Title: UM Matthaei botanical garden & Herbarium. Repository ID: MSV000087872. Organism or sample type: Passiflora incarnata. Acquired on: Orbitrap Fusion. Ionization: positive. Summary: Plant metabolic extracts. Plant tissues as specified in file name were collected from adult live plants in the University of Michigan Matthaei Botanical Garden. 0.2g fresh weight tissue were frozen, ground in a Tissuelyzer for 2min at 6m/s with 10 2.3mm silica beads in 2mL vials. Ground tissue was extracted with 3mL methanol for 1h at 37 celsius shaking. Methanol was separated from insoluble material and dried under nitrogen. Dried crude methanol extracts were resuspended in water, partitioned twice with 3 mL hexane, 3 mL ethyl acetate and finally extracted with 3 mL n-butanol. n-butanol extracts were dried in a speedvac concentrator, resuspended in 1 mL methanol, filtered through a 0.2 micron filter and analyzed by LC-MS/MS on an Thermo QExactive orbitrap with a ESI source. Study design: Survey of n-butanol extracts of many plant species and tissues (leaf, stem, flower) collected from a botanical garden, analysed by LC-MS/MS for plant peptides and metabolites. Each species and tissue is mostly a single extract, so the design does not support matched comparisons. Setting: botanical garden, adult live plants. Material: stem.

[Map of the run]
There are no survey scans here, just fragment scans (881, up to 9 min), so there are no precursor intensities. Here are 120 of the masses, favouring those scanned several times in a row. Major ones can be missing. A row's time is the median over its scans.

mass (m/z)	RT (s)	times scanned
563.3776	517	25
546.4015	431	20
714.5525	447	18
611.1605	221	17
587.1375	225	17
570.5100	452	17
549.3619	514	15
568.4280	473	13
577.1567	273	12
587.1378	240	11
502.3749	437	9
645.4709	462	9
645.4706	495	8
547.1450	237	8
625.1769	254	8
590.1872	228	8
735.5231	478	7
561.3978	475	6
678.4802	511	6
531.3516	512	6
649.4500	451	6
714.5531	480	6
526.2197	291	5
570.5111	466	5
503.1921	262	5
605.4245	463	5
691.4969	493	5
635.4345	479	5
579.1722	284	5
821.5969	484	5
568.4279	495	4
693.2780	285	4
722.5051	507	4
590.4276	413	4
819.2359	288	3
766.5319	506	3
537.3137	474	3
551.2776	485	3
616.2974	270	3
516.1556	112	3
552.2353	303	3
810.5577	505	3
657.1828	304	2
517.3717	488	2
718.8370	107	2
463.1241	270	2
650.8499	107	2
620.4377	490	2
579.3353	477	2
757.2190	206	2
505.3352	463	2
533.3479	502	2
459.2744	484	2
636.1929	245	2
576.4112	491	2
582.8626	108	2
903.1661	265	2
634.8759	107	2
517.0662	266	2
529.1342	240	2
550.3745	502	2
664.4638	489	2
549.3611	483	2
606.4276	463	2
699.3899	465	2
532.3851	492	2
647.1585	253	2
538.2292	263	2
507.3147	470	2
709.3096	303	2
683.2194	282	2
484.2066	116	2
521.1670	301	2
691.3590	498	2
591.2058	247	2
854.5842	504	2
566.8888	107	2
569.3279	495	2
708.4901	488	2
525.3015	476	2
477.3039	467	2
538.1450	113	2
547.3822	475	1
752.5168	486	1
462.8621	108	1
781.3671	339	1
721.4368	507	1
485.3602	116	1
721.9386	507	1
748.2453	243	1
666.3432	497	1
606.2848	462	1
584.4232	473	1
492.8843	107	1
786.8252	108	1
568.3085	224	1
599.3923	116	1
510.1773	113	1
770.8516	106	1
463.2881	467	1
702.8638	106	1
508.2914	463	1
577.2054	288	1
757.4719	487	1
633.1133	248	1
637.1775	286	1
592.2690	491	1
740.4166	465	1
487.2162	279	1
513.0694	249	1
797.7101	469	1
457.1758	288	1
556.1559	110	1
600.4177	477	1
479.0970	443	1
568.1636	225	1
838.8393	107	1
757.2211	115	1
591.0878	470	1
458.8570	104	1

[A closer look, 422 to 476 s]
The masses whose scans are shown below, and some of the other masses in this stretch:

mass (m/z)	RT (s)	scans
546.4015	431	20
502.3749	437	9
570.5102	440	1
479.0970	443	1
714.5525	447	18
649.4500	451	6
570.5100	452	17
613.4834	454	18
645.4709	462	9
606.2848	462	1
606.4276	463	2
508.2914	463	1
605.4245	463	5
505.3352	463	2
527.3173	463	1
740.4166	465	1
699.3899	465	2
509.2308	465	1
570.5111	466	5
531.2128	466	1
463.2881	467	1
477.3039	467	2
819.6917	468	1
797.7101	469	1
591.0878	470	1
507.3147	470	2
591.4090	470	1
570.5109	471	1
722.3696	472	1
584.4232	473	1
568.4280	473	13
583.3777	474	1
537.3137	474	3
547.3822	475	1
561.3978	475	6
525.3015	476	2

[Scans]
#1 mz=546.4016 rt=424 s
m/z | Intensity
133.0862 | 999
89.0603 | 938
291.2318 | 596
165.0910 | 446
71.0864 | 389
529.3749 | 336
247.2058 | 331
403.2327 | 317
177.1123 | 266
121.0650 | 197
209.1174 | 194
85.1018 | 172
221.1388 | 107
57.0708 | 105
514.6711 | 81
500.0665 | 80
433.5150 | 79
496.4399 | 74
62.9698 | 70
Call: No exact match. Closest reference: Nonoxynol-9, CCCCCCCCCc1ccc(OCCOCCOCCOCCOCCOCCOCCOCCOCCO)cc1 ([M+NH4]+ 634.4525), shifted by -88.0524 (-C4H8O2). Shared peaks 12, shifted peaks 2. Ion C29H56NO8+, neutral C29H52O8. The formula is firmer than the structure.
Fragment ions:
  57.0708 = C4H9+
  71.0864 = C5H11+
  85.1018 = C6H13+
  121.0650 = C8H9O+
  165.0910 = C10H13O2+
  209.1174 = C12H17O3+
  247.2058 = C17H27O+
  291.2318 = C19H31O2+
  403.2327 = C20H35O8+ (C9H21N lost)
  529.3749 = C29H53O8+ (NH3 lost)

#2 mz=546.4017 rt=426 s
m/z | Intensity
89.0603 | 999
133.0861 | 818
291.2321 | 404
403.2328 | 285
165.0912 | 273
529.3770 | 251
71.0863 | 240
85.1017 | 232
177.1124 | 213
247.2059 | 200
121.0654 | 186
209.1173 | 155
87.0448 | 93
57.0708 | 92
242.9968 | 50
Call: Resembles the [M+NH4]+ spectrum of Nonoxynol-9 (CCCCCCCCCc1ccc(OCCOCCOCCOCCOCCOCCOCCOCCOCCO)cc1, m/z 634.4525); the precursor differs by -C4H8O2. (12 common, 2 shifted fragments) So [M+NH4]+ of C29H52O8. The link is tentative.
Fragment ions:
  57.0708 = C4H9+
  71.0863 = C5H11+
  85.1017 = C6H13+
  87.0448 = C4H7O2+
  121.0654 = C8H9O+
  165.0912 = C10H13O2+
  209.1173 = C12H17O3+
  247.2059 = C17H27O+
  291.2321 = C19H31O2+
  403.2328 = C20H35O8+ (C9H21N lost)

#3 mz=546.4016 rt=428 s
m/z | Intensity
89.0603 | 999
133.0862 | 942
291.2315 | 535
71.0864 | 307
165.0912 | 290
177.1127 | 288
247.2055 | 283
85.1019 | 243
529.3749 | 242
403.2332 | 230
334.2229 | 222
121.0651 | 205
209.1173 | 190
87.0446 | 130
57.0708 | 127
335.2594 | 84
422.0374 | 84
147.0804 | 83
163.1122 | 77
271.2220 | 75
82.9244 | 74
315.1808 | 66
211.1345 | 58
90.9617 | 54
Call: Composition C29H56NO8+; not identified further. Likely class: Benzene and substituted derivatives.
Fragment ions:
  57.0708 = C4H9+
  71.0864 = C5H11+
  85.1019 = C6H13+
  87.0446 = C4H7O2+
  121.0651 = C8H9O+
  147.0804 = C10H11O+
  163.1122 = C11H15O+
  165.0912 = C10H13O2+
  209.1173 = C12H17O3+
  247.2055 = C17H27O+
  291.2315 = C19H31O2+
  315.1808 = C16H27O6+
  334.2229 = C16H32NO6+
  403.2332 = C20H35O8+ (C9H21N lost)
  529.3749 = C29H53O8+ (NH3 lost)

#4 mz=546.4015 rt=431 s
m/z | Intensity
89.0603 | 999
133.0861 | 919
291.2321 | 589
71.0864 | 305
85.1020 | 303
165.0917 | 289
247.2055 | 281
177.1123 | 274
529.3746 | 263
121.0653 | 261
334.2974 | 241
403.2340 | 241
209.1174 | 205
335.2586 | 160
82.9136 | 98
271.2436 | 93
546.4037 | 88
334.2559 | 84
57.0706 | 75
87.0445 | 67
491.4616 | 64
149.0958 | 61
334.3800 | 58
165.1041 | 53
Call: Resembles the [M+NH4]+ spectrum of Nonoxynol-9 (CCCCCCCCCc1ccc(OCCOCCOCCOCCOCCOCCOCCOCCOCCO)cc1, m/z 634.4525); the precursor differs by -C4H8O2. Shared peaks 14, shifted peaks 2. So [M+NH4]+ of C29H52O8. The link is tentative.
Fragment ions:
  57.0706 = C4H9+
  71.0864 = C5H11+
  85.1020 = C6H13+
  87.0445 = C4H7O2+
  121.0653 = C8H9O+
  149.0958 = C10H13O+
  165.0917 = C10H13O2+
  209.1174 = C12H17O3+
  247.2055 = C17H27O+
  291.2321 = C19H31O2+
  403.2340 = C20H35O8+ (C9H21N lost)
  529.3746 = C29H53O8+ (NH3 lost)
  546.4037 = precursor

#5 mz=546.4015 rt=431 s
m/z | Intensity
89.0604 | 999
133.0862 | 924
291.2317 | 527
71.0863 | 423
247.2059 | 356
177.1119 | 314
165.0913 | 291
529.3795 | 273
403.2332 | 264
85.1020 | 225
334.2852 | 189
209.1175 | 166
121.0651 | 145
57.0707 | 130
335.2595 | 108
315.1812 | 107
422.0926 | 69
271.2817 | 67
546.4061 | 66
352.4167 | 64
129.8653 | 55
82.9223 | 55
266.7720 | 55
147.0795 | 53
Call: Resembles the [M+NH4]+ spectrum of Nonoxynol-9 (CCCCCCCCCc1ccc(OCCOCCOCCOCCOCCOCCOCCOCCOCCO)cc1, m/z 634.4525); the precursor differs by -C4H8O2. 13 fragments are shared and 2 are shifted. Ion C29H56NO8+, neutral C29H52O8. Treat the relationship as a lead only.
Fragment ions:
  57.0707 = C4H9+
  71.0863 = C5H11+
  85.1020 = C6H13+
  121.0651 = C8H9O+
  165.0913 = C10H13O2+
  209.1175 = C12H17O3+
  247.2059 = C17H27O+
  291.2317 = C19H31O2+
  403.2332 = C20H35O8+ (C9H21N lost)
  546.4061 = precursor

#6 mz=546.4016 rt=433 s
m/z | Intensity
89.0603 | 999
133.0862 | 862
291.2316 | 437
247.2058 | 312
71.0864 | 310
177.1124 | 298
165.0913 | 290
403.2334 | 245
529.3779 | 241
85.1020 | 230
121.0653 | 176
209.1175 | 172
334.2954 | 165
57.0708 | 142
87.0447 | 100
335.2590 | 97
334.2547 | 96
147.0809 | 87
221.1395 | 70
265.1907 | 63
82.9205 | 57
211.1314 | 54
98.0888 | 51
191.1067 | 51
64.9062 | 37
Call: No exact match. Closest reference: Nonoxynol-9, CCCCCCCCCc1ccc(OCCOCCOCCOCCOCCOCCOCCOCCOCCO)cc1 ([M+NH4]+ 634.4525), shifted by -88.0524 (-C4H8O2). 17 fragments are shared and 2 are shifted. Likely C29H52O8, observed as [M+NH4]+. The formula is firmer than the structure.
Fragment ions:
  57.0708 = C4H9+
  71.0864 = C5H11+
  85.1020 = C6H13+
  87.0447 = C4H7O2+
  121.0653 = C8H9O+
  147.0809 = C10H11O+
  165.0913 = C10H13O2+
  191.1067 = C12H15O2+
  209.1175 = C12H17O3+
  247.2058 = C17H27O+
  291.2316 = C19H31O2+
  403.2334 = C20H35O8+ (C9H21N lost)

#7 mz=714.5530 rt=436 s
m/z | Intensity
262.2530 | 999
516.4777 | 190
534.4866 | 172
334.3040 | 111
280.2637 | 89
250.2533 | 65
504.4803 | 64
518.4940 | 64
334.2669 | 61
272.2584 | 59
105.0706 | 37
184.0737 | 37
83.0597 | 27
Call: Ion C40H76NO9+, likely [M+H]+ of C40H75NO9; structure open.
Fragment ions:
  250.2533 = C17H32N+
  262.2530 = C18H32N+
  272.2584 = C16H34NO2+
  280.2637 = C18H34NO+
  504.4803 = C33H62NO2+
  516.4777 = C34H62NO2+ (C6H14O7 lost)
  518.4940 = C34H64NO2+ (C6H12O7 lost)
  534.4866 = C34H64NO3+ (C6H12O6 lost)

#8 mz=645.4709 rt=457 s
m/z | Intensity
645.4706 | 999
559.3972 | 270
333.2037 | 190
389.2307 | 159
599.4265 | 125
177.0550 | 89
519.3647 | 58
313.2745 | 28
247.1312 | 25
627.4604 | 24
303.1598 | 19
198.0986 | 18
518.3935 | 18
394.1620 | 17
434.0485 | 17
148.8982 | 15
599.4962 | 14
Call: Ion C37H66NaO7+, likely [M+Na]+ of C37H66O7; structure open.
Fragment ions:
  177.0550 = C10H9O3+
  247.1312 = C13H20NaO3+
  303.1598 = C18H23O4+
  313.2745 = C19H37O3+
  333.2037 = C18H30NaO4+
  389.2307 = C21H34NaO5+
  519.3647 = C29H52NaO6+ (C8H14O lost)
  599.4265 = C35H60NaO6+ (C2H6O lost)
  627.4604 = C37H64NaO6+ (H2O lost)
  645.4706 = precursor

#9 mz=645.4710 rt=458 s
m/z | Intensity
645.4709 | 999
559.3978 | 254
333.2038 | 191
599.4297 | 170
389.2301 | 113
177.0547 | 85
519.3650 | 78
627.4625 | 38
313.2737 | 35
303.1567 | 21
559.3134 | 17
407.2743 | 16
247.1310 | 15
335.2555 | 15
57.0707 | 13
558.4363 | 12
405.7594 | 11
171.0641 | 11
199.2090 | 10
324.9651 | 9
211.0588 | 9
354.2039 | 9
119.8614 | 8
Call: Ion C37H66NaO7+, likely [M+Na]+ of C37H66O7; structure open.
Fragment ions:
  57.0707 = C4H9+
  177.0547 = C10H9O3+
  247.1310 = C13H20NaO3+
  303.1567 = C16H24NaO4+
  313.2737 = C19H37O3+
  333.2038 = C18H30NaO4+
  335.2555 = C19H36NaO3+
  389.2301 = C21H34NaO5+
  519.3650 = C29H52NaO6+ (C8H14O lost)
  599.4297 = C35H60NaO6+ (C2H6O lost)
  627.4625 = C37H64NaO6+ (H2O lost)
  645.4709 = precursor

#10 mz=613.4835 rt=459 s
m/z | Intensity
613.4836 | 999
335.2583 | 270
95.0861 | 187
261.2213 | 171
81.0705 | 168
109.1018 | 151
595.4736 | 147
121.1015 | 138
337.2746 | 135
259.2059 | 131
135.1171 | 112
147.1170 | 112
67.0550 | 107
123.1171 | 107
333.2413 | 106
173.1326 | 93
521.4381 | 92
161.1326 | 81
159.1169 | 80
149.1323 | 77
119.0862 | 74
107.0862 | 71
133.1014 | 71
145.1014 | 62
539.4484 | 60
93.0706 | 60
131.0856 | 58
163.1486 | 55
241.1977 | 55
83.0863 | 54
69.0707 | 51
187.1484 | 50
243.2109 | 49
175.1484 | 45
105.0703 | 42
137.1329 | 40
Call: Ion C39H65O5+, likely [M+H]+ of C39H64O5; structure open. Likely class: Glycerolipids.
Fragment ions:
  67.0550 = C5H7+
  69.0707 = C5H9+
  81.0705 = C6H9+
  83.0863 = C6H11+
  93.0706 = C7H9+
  95.0861 = C7H11+
  105.0703 = C8H9+
  107.0862 = C8H11+
  109.1018 = C8H13+
  119.0862 = C9H11+
  121.1015 = C9H13+
  123.1171 = C9H15+
  131.0856 = C10H11+
  133.1014 = C10H13+
  135.1171 = C10H15+
  137.1329 = C10H17+
  145.1014 = C11H13+
  147.1170 = C11H15+
  149.1323 = C11H17+
  159.1169 = C12H15+
  161.1326 = C12H17+
  163.1486 = C12H19+
  173.1326 = C13H17+
  175.1484 = C13H19+
  187.1484 = C14H19+
  243.2109 = C18H27+
  259.2059 = C18H27O+
  261.2213 = C18H29O+
  333.2413 = C21H33O3+
  335.2583 = C21H35O3+
  337.2746 = C21H37O3+
  521.4381 = C36H57O2+ (C3H8O3 lost)
  539.4484 = C36H59O3+ (C3H6O2 lost)
  595.4736 = C39H63O4+ (H2O lost)
  613.4836 = precursor

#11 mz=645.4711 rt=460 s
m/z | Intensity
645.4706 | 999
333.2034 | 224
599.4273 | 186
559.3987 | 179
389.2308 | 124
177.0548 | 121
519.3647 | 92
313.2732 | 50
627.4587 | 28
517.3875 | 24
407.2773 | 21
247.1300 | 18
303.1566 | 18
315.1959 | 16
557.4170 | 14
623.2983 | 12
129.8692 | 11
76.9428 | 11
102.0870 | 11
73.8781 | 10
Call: Ion C37H66NaO7+, likely [M+Na]+ of C37H66O7; structure open.
Fragment ions:
  177.0548 = C10H9O3+
  247.1300 = C13H20NaO3+
  303.1566 = C16H24NaO4+
  313.2732 = C19H37O3+
  315.1959 = C20H27O3+
  333.2034 = C18H30NaO4+
  389.2308 = C21H34NaO5+
  407.2773 = C22H40NaO5+
  519.3647 = C29H52NaO6+ (C8H14O lost)
  557.4170 = C33H58NaO5+ (C4H8O2 lost)
  599.4273 = C35H60NaO6+ (C2H6O lost)
  627.4587 = C37H64NaO6+ (H2O lost)
  645.4706 = precursor

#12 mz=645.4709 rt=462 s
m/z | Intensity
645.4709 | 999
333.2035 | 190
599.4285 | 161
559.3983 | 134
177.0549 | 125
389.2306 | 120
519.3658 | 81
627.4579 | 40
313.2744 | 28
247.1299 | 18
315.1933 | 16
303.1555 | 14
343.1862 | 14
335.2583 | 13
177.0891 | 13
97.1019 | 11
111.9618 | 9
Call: Ion C37H66NaO7+, likely [M+Na]+ of C37H66O7; structure open.
Fragment ions:
  97.1019 = C7H13+
  177.0549 = C10H9O3+
  177.0891 = C9H14NaO2+
  247.1299 = C13H20NaO3+
  303.1555 = C16H24NaO4+
  313.2744 = C19H37O3+
  315.1933 = C18H28NaO3+
  333.2035 = C18H30NaO4+
  335.2583 = C21H35O3+
  389.2306 = C21H34NaO5+
  599.4285 = C35H60NaO6+ (C2H6O lost)
  627.4579 = C37H64NaO6+ (H2O lost)
  645.4709 = precursor

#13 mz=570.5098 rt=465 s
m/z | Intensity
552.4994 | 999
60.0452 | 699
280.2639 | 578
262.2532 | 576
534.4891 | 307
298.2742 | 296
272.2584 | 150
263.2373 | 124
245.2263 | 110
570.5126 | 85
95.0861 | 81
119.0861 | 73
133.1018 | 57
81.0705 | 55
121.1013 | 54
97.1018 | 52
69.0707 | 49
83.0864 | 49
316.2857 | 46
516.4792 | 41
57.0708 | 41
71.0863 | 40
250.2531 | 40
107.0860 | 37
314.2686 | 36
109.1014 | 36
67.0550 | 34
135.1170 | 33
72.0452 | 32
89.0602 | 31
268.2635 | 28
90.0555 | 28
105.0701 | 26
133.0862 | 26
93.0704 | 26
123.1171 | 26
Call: Ion C34H68NO5+, likely [M+H]+ of C34H67NO5; structure open.
Fragment ions:
  57.0708 = C4H9+
  60.0452 = C2H6NO+
  69.0707 = C5H9+
  71.0863 = C5H11+
  81.0705 = C6H9+
  83.0864 = C6H11+
  95.0861 = C7H11+
  97.1018 = C7H13+
  119.0861 = C9H11+
  121.1013 = C9H13+
  133.1018 = C10H13+
  245.2263 = C18H29+
  262.2532 = C18H32N+
  263.2373 = C18H31O+
  272.2584 = C16H34NO2+
  280.2639 = C18H34NO+
  298.2742 = C18H36NO2+
  316.2857 = C18H38NO3+
  516.4792 = C34H62NO2+ (3 H2O lost)
  534.4891 = C34H64NO3+ (2 H2O lost)
  552.4994 = C34H66NO4+ (H2O lost)
  570.5126 = precursor

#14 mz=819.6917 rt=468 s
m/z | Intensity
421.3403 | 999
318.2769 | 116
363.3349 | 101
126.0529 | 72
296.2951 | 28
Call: Composition C46H92N4NaO6+; not identified further. This ion alone may not settle the call.
Fragment ions:
  126.0529 = C4H9NNaO2+

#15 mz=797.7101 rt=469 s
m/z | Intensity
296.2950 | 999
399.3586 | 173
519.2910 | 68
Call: Composition C46H93N4O6+; not identified further.
Fragment ions:
  296.2950 = C19H38NO+
  399.3586 = C23H47N2O3+

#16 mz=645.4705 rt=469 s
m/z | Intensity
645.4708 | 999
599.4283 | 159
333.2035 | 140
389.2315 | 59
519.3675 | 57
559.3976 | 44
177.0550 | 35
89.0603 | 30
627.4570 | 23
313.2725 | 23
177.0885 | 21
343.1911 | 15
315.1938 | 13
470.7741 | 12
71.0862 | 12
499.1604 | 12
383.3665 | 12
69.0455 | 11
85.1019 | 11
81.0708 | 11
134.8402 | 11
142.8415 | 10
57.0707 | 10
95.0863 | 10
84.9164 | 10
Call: Ion C37H66NaO7+, likely [M+Na]+ of C37H66O7; structure open.
Fragment ions:
  57.0707 = C4H9+
  71.0862 = C5H11+
  81.0708 = C6H9+
  85.1019 = C6H13+
  95.0863 = C7H11+
  177.0550 = C10H9O3+
  177.0885 = C9H14NaO2+
  313.2725 = C19H37O3+
  315.1938 = C18H28NaO3+
  333.2035 = C18H30NaO4+
  343.1911 = C21H27O4+
  389.2315 = C21H34NaO5+
  599.4283 = C35H60NaO6+ (C2H6O lost)
  627.4570 = C37H64NaO6+ (H2O lost)
  645.4708 = precursor

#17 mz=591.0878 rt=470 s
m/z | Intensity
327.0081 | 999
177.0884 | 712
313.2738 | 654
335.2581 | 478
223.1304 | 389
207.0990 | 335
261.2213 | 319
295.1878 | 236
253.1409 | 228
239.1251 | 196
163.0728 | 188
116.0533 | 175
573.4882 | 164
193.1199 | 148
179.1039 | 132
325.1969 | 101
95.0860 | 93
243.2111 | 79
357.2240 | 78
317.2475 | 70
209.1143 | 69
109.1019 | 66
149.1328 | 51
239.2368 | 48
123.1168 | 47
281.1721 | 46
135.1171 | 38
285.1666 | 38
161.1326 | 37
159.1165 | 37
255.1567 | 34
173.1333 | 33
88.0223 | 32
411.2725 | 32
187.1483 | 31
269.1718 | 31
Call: By mass alone: 149.1328 C11H17+, 109.1019 C8H13+, 95.0860 C7H11+.

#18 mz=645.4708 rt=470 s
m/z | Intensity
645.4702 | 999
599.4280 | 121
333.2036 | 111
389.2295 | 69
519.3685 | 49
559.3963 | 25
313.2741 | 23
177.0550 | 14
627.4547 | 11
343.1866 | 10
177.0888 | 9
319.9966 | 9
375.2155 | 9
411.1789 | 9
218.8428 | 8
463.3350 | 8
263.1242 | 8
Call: Ion C37H66NaO7+, likely [M+Na]+ of C37H66O7; structure open.
Fragment ions:
  177.0550 = C10H9O3+
  177.0888 = C9H14NaO2+
  313.2741 = C19H37O3+
  333.2036 = C18H30NaO4+
  343.1866 = C19H28NaO4+
  375.2155 = C20H32NaO5+
  389.2295 = C21H34NaO5+
  559.3963 = C32H56NaO6+ (C5H10O lost)
  599.4280 = C35H60NaO6+ (C2H6O lost)
  645.4702 = precursor

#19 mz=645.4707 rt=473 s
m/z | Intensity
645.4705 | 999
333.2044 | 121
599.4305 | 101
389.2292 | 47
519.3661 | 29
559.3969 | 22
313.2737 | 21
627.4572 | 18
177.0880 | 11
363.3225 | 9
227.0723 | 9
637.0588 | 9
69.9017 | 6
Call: Ion C37H66NaO7+, likely [M+Na]+ of C37H66O7; structure open.
Fragment ions:
  177.0880 = C9H14NaO2+
  313.2737 = C19H37O3+
  333.2044 = C18H30NaO4+
  363.3225 = C22H44NaO2+
  389.2292 = C21H34NaO5+
  559.3969 = C32H56NaO6+ (C5H10O lost)
  599.4305 = C35H60NaO6+ (C2H6O lost)
  627.4572 = C37H64NaO6+ (H2O lost)
  645.4705 = precursor

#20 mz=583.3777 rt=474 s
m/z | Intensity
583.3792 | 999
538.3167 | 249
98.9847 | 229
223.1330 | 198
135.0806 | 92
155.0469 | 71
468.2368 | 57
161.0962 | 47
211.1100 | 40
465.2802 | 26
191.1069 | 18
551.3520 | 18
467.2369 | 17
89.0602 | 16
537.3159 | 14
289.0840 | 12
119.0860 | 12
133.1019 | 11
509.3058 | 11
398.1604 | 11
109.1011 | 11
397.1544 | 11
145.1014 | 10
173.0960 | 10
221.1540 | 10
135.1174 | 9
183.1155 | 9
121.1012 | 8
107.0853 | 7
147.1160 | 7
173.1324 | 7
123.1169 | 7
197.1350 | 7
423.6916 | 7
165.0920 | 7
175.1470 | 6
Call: By mass alone: 135.0806 C9H11O+, 89.0602 C4H9O2+.

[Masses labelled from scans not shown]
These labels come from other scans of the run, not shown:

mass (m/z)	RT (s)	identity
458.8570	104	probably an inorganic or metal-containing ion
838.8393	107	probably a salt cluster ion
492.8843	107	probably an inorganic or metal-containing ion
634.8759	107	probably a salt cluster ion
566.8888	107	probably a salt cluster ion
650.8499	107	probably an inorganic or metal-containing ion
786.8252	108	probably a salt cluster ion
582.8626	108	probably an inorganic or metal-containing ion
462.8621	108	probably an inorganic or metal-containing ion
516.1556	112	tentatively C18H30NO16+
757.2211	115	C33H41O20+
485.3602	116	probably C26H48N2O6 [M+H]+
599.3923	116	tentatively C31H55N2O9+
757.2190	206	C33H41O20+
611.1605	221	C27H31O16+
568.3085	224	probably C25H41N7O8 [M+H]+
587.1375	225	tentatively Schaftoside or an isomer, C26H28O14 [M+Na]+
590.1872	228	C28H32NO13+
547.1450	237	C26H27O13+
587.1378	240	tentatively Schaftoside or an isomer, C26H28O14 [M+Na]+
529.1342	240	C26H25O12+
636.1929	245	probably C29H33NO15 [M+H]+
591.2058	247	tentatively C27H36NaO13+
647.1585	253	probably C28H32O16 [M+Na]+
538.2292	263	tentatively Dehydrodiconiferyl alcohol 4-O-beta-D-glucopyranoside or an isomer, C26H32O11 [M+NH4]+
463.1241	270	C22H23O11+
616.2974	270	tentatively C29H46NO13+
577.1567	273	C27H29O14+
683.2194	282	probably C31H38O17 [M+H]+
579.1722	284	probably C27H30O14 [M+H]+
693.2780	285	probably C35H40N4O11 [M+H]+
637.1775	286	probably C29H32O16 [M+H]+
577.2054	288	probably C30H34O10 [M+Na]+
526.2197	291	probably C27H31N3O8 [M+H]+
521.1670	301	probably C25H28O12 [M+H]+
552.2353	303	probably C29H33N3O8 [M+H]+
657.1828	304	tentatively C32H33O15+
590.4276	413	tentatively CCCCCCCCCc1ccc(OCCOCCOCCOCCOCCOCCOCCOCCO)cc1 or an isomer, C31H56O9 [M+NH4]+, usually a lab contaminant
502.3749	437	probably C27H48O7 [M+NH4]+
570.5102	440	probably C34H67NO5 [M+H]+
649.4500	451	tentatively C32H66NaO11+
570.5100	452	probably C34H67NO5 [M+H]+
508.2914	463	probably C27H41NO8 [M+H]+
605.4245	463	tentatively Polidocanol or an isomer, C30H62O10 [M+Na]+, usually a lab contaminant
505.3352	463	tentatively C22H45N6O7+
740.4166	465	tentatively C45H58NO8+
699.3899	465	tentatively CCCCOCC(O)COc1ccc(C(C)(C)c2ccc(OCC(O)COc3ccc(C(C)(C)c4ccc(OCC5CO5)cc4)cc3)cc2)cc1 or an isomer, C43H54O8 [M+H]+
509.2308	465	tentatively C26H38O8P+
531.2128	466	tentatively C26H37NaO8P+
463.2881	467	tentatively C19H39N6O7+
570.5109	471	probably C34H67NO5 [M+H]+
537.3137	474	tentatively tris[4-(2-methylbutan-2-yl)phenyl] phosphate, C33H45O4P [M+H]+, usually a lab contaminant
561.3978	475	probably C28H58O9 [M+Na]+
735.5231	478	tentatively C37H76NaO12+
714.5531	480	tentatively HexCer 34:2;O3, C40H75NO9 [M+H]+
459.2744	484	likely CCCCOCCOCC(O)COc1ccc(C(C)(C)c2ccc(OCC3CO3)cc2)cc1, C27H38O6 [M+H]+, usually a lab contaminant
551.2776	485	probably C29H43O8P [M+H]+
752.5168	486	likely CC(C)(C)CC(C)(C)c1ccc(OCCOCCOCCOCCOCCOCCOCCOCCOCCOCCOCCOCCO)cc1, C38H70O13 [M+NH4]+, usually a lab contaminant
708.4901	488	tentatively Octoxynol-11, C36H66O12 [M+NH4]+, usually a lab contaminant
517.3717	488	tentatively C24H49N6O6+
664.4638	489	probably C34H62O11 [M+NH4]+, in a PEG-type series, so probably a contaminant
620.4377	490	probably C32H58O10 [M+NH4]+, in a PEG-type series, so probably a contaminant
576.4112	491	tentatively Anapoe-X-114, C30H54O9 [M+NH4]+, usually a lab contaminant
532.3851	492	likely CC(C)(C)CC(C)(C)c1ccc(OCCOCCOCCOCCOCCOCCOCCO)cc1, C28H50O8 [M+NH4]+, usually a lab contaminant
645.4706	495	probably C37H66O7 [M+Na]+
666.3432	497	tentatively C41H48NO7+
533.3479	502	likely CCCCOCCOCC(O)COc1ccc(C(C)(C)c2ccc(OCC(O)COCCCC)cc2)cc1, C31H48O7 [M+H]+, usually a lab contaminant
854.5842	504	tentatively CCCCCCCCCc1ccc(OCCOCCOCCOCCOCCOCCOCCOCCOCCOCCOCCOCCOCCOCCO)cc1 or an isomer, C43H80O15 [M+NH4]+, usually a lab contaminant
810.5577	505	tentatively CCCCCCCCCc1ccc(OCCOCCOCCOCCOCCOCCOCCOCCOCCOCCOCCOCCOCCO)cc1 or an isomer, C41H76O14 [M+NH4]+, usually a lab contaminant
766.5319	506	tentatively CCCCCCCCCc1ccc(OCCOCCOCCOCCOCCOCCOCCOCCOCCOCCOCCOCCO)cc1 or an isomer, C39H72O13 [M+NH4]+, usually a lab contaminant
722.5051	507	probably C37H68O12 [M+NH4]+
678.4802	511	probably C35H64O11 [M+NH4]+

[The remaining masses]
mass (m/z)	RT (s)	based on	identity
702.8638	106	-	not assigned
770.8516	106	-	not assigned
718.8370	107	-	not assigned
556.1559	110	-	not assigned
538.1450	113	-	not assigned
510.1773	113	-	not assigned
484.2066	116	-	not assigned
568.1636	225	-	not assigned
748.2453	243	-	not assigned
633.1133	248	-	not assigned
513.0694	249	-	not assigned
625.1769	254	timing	probably [M+H]+ of the molecule that gives 647.1585 (C28H32O16)
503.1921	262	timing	probably [M+H-H2O]+ of the molecule that gives 538.2292 (C26H32O11)
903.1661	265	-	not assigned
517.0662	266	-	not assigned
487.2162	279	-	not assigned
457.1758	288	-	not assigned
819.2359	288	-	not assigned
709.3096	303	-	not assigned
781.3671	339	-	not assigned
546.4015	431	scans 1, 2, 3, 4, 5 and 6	probably C29H52O8 [M+NH4]+
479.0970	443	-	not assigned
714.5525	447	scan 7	probably C40H75NO9 [M+H]+
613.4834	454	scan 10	probably C39H64O5 [M+H]+
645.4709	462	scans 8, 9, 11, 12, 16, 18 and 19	probably C37H66O7 [M+Na]+
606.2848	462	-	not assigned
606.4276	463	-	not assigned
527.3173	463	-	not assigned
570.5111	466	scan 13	probably C34H67NO5 [M+H]+
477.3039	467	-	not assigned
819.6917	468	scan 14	probably C46H92N4NaO6+
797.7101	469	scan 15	C46H93N4O6+
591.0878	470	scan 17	not assigned
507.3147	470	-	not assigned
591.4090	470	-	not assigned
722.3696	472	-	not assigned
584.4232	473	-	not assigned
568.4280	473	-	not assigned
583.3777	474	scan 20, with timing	probably [M+2Na-H]+ of the molecule that gives 561.3978 (C28H58O9)
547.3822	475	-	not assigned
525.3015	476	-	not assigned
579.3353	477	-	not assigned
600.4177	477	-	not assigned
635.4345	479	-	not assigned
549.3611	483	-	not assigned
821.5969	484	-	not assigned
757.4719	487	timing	probably [M+Na]+ of the molecule that gives 752.5168 (C38H70O13), usually a lab contaminant
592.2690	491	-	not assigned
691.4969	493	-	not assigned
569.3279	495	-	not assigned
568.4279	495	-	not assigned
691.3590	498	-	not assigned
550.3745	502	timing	probably [M+NH4]+ of the molecule that gives 533.3479 (C31H48O7), usually a lab contaminant
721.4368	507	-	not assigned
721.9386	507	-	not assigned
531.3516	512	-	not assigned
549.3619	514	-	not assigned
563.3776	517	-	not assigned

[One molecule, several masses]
- At 253 s, 2 masses probably come from one molecule, C28H32O16: 647.1585 [M+Na]+ and 625.1769 [M+H]+.
- At 263 s, 2 masses probably come from one molecule, tentatively Dehydrodiconiferyl alcohol 4-O-beta-D-glucopyranoside or an isomer (C26H32O11): 538.2292 [M+NH4]+ and 503.1921 [M+H-H2O]+.
- At 475 s, 2 masses probably come from one molecule, C28H58O9: 561.3978 [M+Na]+ and 583.3777 [M+2Na-H]+.
- At 486 s, 2 masses probably come from one molecule, likely CC(C)(C)CC(C)(C)c1ccc(OCCOCCOCCOCCOCCOCCOCCOCCOCCOCCOCCOCCO)cc1 (C38H70O13), usually a lab contaminant: 752.5168 [M+NH4]+ and 757.4719 [M+Na]+.
- At 502 s, 2 masses probably come from one molecule, likely CCCCOCCOCC(O)COc1ccc(C(C)(C)c2ccc(OCC(O)COCCCC)cc2)cc1 (C31H48O7), usually a lab contaminant: 533.3479 [M+H]+ and 550.3745 [M+NH4]+.